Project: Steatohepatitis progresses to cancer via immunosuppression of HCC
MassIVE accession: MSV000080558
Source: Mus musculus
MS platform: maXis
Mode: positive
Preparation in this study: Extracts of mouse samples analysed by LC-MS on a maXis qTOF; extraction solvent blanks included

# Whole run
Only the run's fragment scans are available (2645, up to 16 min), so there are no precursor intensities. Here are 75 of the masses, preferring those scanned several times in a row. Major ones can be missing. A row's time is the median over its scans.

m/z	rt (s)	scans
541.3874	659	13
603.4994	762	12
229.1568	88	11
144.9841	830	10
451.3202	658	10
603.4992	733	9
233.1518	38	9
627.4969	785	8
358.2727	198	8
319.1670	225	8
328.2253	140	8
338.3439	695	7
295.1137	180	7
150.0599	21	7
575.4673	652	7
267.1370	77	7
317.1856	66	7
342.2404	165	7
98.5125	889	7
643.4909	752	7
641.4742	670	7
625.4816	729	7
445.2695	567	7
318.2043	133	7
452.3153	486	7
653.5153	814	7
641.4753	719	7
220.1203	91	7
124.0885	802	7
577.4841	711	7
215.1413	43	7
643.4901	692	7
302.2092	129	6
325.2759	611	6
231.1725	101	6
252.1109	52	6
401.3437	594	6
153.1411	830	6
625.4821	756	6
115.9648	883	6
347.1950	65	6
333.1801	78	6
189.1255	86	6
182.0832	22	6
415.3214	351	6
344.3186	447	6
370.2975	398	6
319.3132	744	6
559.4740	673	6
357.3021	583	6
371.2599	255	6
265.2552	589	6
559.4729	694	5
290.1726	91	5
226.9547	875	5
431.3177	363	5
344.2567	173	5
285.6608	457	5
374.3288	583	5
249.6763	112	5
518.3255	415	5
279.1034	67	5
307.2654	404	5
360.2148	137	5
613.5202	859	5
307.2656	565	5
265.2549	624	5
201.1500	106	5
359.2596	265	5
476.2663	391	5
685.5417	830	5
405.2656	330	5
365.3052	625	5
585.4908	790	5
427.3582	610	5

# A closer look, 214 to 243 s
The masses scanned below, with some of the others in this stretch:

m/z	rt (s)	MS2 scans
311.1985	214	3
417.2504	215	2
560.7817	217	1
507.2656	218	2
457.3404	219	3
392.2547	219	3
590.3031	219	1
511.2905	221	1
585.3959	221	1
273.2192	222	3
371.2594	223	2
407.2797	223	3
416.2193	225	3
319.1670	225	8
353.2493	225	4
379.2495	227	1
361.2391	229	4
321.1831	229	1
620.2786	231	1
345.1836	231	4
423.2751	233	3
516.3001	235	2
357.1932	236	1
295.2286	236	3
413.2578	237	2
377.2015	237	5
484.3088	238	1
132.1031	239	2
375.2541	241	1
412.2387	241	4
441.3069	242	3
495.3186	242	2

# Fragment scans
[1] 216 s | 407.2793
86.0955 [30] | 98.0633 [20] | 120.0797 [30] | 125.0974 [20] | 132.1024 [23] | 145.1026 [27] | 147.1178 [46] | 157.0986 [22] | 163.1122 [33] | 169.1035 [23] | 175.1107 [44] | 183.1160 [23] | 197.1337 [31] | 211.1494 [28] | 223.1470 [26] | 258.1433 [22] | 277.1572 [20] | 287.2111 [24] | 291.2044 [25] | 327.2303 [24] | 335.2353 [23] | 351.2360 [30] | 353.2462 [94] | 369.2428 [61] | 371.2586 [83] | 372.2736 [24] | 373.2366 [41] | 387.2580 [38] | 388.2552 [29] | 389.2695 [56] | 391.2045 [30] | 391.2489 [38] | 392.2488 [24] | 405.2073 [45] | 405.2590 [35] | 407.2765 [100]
Neutral losses: H2O to 389.2695, 2 H2O to 371.2586, 3 H2O to 353.2462. Fragments with one fitting formula: 145.1026 C11H13+, 86.0955 C5H12N+. Tentative formulas, best first: C19H39N2O7+, score 0.18. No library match.

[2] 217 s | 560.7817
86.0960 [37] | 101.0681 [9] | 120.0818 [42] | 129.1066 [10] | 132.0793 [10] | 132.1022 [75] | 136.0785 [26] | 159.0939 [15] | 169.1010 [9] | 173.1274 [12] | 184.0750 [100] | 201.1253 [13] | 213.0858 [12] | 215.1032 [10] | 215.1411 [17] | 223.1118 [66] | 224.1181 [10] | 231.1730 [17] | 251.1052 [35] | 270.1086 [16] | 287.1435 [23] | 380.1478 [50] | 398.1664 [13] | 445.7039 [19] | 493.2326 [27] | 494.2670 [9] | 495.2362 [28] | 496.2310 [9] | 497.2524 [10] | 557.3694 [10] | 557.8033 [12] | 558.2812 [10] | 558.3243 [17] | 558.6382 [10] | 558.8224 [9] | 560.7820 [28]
Fragments with one fitting formula: 120.0818 C8H10N+, 86.0960 C5H12N+. Formula: undetermined. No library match.

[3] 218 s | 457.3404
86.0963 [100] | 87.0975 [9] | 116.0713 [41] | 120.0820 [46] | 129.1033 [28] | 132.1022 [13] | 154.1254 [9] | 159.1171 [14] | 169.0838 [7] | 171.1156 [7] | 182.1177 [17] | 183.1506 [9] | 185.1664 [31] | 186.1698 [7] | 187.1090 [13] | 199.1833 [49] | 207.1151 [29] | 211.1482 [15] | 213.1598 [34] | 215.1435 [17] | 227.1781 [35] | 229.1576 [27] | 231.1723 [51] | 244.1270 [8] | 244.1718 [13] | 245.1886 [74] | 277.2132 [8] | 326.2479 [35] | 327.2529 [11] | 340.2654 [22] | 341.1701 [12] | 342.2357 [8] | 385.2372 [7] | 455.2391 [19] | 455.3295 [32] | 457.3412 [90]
C23H45N4O5+; most likely C23H44N4O5 as [M+H]+. No structure assigned. Confidence 0.95.
Peak assignments:
86.0963 = C5H12N+
116.0713 = C5H10NO2+
120.0820 = C8H10N+
129.1033 = C6H13N2O+
132.1022 = C6H14NO2+
159.1171 = C12H15+
169.0838 = C4H13N2O5+
171.1156 = C8H15N2O2+
182.1177 = C10H16NO2+
183.1506 = C10H19N2O+
185.1664 = C10H21N2O+
187.1090 = C8H15N2O3+
199.1833 = C11H23N2O+
207.1151 = C11H15N2O2+
211.1482 = C16H19+
213.1598 = C11H21N2O2+
215.1435 = C15H19O+
227.1781 = C12H23N2O2+
229.1576 = C11H21N2O3+
231.1723 = C11H23N2O3+
244.1718 = C16H22NO+
245.1886 = C12H25N2O3+
277.2132 = C13H29N2O4+
457.3412 = C23H45N4O5+ precursor

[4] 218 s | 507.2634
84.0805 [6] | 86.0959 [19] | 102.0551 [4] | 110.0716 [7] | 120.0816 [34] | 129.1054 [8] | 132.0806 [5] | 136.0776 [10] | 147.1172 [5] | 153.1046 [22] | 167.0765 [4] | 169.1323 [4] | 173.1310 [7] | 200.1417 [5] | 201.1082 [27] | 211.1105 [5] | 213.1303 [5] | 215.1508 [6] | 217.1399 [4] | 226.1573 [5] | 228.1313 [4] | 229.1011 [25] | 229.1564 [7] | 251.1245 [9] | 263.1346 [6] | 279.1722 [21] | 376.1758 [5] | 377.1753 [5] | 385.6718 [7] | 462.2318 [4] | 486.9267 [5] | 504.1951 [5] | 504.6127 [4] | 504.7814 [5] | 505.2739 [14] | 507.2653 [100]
Fragments with one fitting formula: 153.1046 C8H13N2O+, 102.0551 C4H8NO2+, 86.0959 C5H12N+, 84.0805 C5H10N+. Formula: undetermined. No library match.

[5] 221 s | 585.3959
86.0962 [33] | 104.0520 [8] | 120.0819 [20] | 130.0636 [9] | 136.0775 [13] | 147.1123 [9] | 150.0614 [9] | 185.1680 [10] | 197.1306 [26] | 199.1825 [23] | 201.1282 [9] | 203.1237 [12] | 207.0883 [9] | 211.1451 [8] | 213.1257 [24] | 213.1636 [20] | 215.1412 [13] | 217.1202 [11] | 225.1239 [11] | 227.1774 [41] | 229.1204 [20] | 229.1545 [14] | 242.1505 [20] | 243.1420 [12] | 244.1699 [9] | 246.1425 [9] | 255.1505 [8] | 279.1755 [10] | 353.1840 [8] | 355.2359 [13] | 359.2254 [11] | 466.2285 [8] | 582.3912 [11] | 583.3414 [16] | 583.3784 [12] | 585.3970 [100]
Fragments with one fitting formula: 147.1123 C6H15N2O2+, 120.0819 C8H10N+, 86.0962 C5H12N+. Formula: undetermined. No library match.

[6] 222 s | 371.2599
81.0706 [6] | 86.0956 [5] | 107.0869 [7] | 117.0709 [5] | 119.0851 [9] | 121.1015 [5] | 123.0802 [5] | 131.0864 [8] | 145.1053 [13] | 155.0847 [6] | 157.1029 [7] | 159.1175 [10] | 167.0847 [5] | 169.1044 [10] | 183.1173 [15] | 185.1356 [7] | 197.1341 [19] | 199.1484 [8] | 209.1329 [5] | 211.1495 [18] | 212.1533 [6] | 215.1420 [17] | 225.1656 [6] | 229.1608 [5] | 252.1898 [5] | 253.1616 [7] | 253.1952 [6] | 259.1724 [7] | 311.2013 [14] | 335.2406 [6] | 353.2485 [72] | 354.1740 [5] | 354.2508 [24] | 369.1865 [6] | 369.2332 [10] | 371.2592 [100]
Composition C24H35O3+; not identified further. May be an in-source fragment. Confidence 0.98.
Peak assignments:
81.0706 = C6H9+
107.0869 = C8H11+
117.0709 = C9H9+
119.0851 = C9H11+
121.1015 = C9H13+
123.0802 = C8H11O+
131.0864 = C10H11+
157.1029 = C12H13+
159.1175 = C12H15+
183.1173 = C14H15+
185.1356 = C14H17+
197.1341 = C15H17+
199.1484 = C15H19+
209.1329 = C16H17+
211.1495 = C16H19+
225.1656 = C17H21+
229.1608 = C16H21O+
253.1616 = C18H21O+
253.1952 = C19H25+
259.1724 = C17H23O2+
311.2013 = C21H27O2+ (loss of C3H8O)
335.2406 = C24H31O+ (loss of 2 H2O)
353.2485 = C24H33O2+ (loss of H2O)
371.2592 = C24H35O3+ precursor

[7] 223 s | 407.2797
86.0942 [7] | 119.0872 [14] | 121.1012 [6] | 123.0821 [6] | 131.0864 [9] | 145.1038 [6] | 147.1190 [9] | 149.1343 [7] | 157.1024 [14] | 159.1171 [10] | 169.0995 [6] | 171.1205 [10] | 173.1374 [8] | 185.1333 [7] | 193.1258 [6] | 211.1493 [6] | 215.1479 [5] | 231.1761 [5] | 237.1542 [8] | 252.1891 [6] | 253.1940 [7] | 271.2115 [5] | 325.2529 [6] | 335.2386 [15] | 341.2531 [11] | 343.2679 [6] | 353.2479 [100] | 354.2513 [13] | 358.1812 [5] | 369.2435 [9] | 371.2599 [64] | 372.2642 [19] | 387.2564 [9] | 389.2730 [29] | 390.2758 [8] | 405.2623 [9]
Composition C24H39O5+; not identified further. Confidence 1.00.
Peak assignments:
119.0872 = C9H11+
121.1012 = C9H13+
123.0821 = C8H11O+
131.0864 = C10H11+
145.1038 = C11H13+
147.1190 = C11H15+
149.1343 = C11H17+
157.1024 = C12H13+
159.1171 = C12H15+
185.1333 = C14H17+
211.1493 = C16H19+
231.1761 = C16H23O+
325.2529 = C23H33O+
335.2386 = C24H31O+
341.2531 = C23H33O2+
343.2679 = C23H35O2+ (loss of CH2O2 + H2O)
353.2479 = C24H33O2+ (loss of 3 H2O)
371.2599 = C24H35O3+ (loss of 2 H2O)
389.2730 = C24H37O4+ (loss of H2O)

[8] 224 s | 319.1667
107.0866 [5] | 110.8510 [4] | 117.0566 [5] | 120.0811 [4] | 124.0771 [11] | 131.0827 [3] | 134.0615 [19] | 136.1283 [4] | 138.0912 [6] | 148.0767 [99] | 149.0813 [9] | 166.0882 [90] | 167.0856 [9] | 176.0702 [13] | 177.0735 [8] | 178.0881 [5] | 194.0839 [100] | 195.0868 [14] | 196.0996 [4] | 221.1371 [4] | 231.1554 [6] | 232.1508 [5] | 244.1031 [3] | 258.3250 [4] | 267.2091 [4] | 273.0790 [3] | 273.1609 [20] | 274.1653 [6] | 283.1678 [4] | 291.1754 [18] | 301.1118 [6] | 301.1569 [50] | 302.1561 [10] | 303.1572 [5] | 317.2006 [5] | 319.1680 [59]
C17H23N2O4+; most likely C17H22N2O4 as [M+H]+. No structure assigned. Confidence 0.94.
Peak assignments:
107.0866 = C8H11+
117.0566 = C5H9O3+
120.0811 = C8H10N+
124.0771 = C7H10NO+
134.0615 = C8H8NO+
138.0912 = C8H12NO+
148.0767 = C9H10NO+
166.0882 = C9H12NO2+
167.0856 = C13H11+
176.0702 = C10H10NO2+
178.0881 = C10H12NO2+
194.0839 = C10H12NO3+
196.0996 = C10H14NO3+
273.1609 = C16H21N2O2+ (loss of CH2O2)
301.1569 = C17H21N2O3+ (loss of H2O)
319.1680 = C17H23N2O4+ precursor

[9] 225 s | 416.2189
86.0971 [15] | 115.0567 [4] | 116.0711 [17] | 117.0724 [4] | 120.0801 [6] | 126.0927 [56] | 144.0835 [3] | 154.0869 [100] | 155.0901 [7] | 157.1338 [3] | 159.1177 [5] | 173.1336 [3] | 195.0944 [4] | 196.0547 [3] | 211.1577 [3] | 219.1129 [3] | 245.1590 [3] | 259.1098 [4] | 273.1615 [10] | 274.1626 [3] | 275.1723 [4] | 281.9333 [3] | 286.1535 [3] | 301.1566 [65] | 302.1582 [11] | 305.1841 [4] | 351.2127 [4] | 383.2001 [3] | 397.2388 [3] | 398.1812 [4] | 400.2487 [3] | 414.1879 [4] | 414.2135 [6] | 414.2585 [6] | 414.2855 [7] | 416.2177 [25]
C22H30N3O5+; most likely C22H29N3O5 as [M+H]+. No structure assigned. Confidence 0.91.
Structure candidates for C22H29N3O5 [M+H]+, most likely first:
0.12 CCC(=O)N1CCCC1C(=O)NC(Cc1ccccc1)C(=O)N1CCCC1C(=O)O (in silico)
0.88 other
Peak assignments:
86.0971 = C5H12N+
116.0711 = C5H10NO2+
120.0801 = C8H10N+
126.0927 = C7H12NO+
154.0869 = C8H12NO2+
159.1177 = C12H15+
195.0944 = C13H11N2+
273.1615 = C16H21N2O2+
301.1566 = C17H21N2O3+
416.2177 = C22H30N3O5+ precursor

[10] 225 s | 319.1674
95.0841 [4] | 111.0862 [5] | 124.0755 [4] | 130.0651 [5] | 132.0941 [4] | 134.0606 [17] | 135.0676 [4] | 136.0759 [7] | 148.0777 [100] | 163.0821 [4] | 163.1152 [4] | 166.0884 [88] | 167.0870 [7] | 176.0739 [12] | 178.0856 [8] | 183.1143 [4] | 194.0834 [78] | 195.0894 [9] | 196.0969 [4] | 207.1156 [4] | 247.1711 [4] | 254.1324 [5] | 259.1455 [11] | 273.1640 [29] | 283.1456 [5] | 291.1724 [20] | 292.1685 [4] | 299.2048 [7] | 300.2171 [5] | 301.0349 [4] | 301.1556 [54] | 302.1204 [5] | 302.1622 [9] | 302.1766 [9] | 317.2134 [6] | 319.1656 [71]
C17H23N2O4+; most likely C17H22N2O4 as [M+H]+. No structure assigned. Confidence 0.90.
Peak assignments:
130.0651 = C9H8N+
134.0606 = C8H8NO+
135.0676 = C5H11O4+
136.0759 = C8H10NO+
148.0777 = C9H10NO+
166.0884 = C9H12NO2+
167.0870 = C13H11+
178.0856 = C10H12NO2+
183.1143 = C9H15N2O2+
194.0834 = C10H12NO3+
207.1156 = C11H15N2O2+
247.1711 = C16H23O2+ (loss of CN2O2)
259.1455 = C15H19N2O2+ (loss of C2H4O2)
273.1640 = C16H21N2O2+ (loss of CH2O2)
283.1456 = C17H19N2O2+ (loss of 2 H2O)
291.1724 = C16H23N2O3+ (loss of CO)
301.1556 = C17H21N2O3+ (loss of H2O)
319.1656 = C17H23N2O4+ precursor

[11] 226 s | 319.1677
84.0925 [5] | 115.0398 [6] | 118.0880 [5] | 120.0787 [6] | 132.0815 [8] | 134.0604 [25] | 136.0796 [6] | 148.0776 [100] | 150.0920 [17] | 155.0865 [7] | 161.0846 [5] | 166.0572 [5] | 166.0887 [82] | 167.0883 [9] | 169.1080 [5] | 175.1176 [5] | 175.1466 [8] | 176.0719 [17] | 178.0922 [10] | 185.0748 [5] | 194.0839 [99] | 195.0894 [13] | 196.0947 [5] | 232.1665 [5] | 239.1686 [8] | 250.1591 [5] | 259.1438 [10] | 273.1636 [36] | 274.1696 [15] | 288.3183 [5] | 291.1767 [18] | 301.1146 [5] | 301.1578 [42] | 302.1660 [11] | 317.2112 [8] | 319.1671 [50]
C17H23N2O4+; most likely C17H22N2O4 as [M+H]+. No structure assigned. Confidence 0.92.
Peak assignments:
115.0398 = C5H7O3+
118.0880 = C5H12NO2+
132.0815 = C9H10N+
134.0604 = C8H8NO+
148.0776 = C9H10NO+
150.0920 = C9H12NO+
155.0865 = C12H11+
166.0887 = C9H12NO2+
167.0883 = C13H11+
176.0719 = C10H10NO2+
194.0839 = C10H12NO3+
259.1438 = C15H19N2O2+ (loss of C2H4O2)
273.1636 = C16H21N2O2+ (loss of CH2O2)
301.1578 = C17H21N2O3+ (loss of H2O)
319.1671 = C17H23N2O4+ precursor

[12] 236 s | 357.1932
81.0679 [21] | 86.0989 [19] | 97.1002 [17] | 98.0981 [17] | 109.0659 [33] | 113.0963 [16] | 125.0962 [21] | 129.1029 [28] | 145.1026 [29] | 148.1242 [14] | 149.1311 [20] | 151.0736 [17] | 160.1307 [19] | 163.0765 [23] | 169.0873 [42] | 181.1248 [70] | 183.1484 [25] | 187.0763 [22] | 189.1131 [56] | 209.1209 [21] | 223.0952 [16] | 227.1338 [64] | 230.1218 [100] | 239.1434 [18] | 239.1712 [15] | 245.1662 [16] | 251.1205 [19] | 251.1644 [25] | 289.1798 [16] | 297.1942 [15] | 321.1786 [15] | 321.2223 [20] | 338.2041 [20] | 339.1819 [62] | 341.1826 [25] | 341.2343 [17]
Neutral losses: H2O to 339.1819. Fragments with one fitting formula: 145.1026 C11H13+, 98.0981 C6H12N+, 97.1002 C7H13+. Formula: undetermined. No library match.

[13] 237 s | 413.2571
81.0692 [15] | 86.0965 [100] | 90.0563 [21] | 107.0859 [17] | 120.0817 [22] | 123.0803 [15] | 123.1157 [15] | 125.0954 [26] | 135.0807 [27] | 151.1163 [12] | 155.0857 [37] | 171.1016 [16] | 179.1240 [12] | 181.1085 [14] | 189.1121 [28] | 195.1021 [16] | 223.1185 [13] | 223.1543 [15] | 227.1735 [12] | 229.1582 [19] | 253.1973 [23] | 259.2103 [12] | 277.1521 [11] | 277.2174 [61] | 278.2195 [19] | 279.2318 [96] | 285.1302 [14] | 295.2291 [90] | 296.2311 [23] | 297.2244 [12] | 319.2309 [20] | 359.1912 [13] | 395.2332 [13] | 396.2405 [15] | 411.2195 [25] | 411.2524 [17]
Fragments with one fitting formula: 90.0563 C3H8NO2+, 86.0965 C5H12N+. Formula: undetermined. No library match.

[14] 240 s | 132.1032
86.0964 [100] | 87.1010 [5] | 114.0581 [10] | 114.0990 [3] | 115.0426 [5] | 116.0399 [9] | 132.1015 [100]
C6H14NO2+; most likely C6H13NO2 as [M+H]+. No structure assigned. Confidence 0.98.
Structure candidates for C6H13NO2 [M+H]+, most likely first:
0.35 Leucine, CC(C)CC(N)C(=O)O
0.65 other
Peak assignments:
86.0964 = C5H12N+ (loss of CH2O2)
132.1015 = C6H14NO2+ precursor

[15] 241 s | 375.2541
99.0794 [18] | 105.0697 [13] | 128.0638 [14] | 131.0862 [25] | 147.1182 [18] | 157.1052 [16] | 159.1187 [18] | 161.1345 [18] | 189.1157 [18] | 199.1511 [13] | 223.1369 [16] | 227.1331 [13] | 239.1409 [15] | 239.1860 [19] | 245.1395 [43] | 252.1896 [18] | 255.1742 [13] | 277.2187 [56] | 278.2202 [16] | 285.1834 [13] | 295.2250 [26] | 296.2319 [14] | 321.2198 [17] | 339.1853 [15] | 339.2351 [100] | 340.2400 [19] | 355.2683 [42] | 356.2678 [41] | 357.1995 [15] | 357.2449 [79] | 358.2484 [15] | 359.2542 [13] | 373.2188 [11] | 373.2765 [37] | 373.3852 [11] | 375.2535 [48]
Neutral losses: H2O to 357.2449, 2 H2O to 339.2351, 3 H2O to 321.2198. Fragments with one fitting formula: 159.1187 C12H15+, 147.1182 C11H15+. Formula: undetermined. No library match.

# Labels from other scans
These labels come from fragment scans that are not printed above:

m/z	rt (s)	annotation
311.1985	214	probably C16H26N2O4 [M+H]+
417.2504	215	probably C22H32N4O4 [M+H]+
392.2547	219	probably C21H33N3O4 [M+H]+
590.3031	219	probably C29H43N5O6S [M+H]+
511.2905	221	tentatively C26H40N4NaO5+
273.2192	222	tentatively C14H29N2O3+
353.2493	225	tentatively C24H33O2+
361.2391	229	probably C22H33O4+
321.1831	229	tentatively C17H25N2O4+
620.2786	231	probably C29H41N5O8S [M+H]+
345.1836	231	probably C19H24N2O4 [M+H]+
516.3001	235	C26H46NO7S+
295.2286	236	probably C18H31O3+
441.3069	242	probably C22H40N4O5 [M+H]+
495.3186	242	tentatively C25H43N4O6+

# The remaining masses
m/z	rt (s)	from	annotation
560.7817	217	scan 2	unassigned
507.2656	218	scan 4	unassigned
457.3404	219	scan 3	probably C23H44N4O5 [M+H]+
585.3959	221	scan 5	unassigned
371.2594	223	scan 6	C24H35O3+
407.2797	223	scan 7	C24H39O5+
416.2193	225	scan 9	probably C22H29N3O5 [M+H]+
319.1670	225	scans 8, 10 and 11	probably C17H22N2O4 [M+H]+
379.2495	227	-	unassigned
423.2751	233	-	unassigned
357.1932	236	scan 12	unassigned
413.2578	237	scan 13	unassigned
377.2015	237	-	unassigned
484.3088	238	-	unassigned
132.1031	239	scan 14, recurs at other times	probably C6H13NO2 [M+H]+ (perhaps background, or a peak's tail)
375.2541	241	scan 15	unassigned
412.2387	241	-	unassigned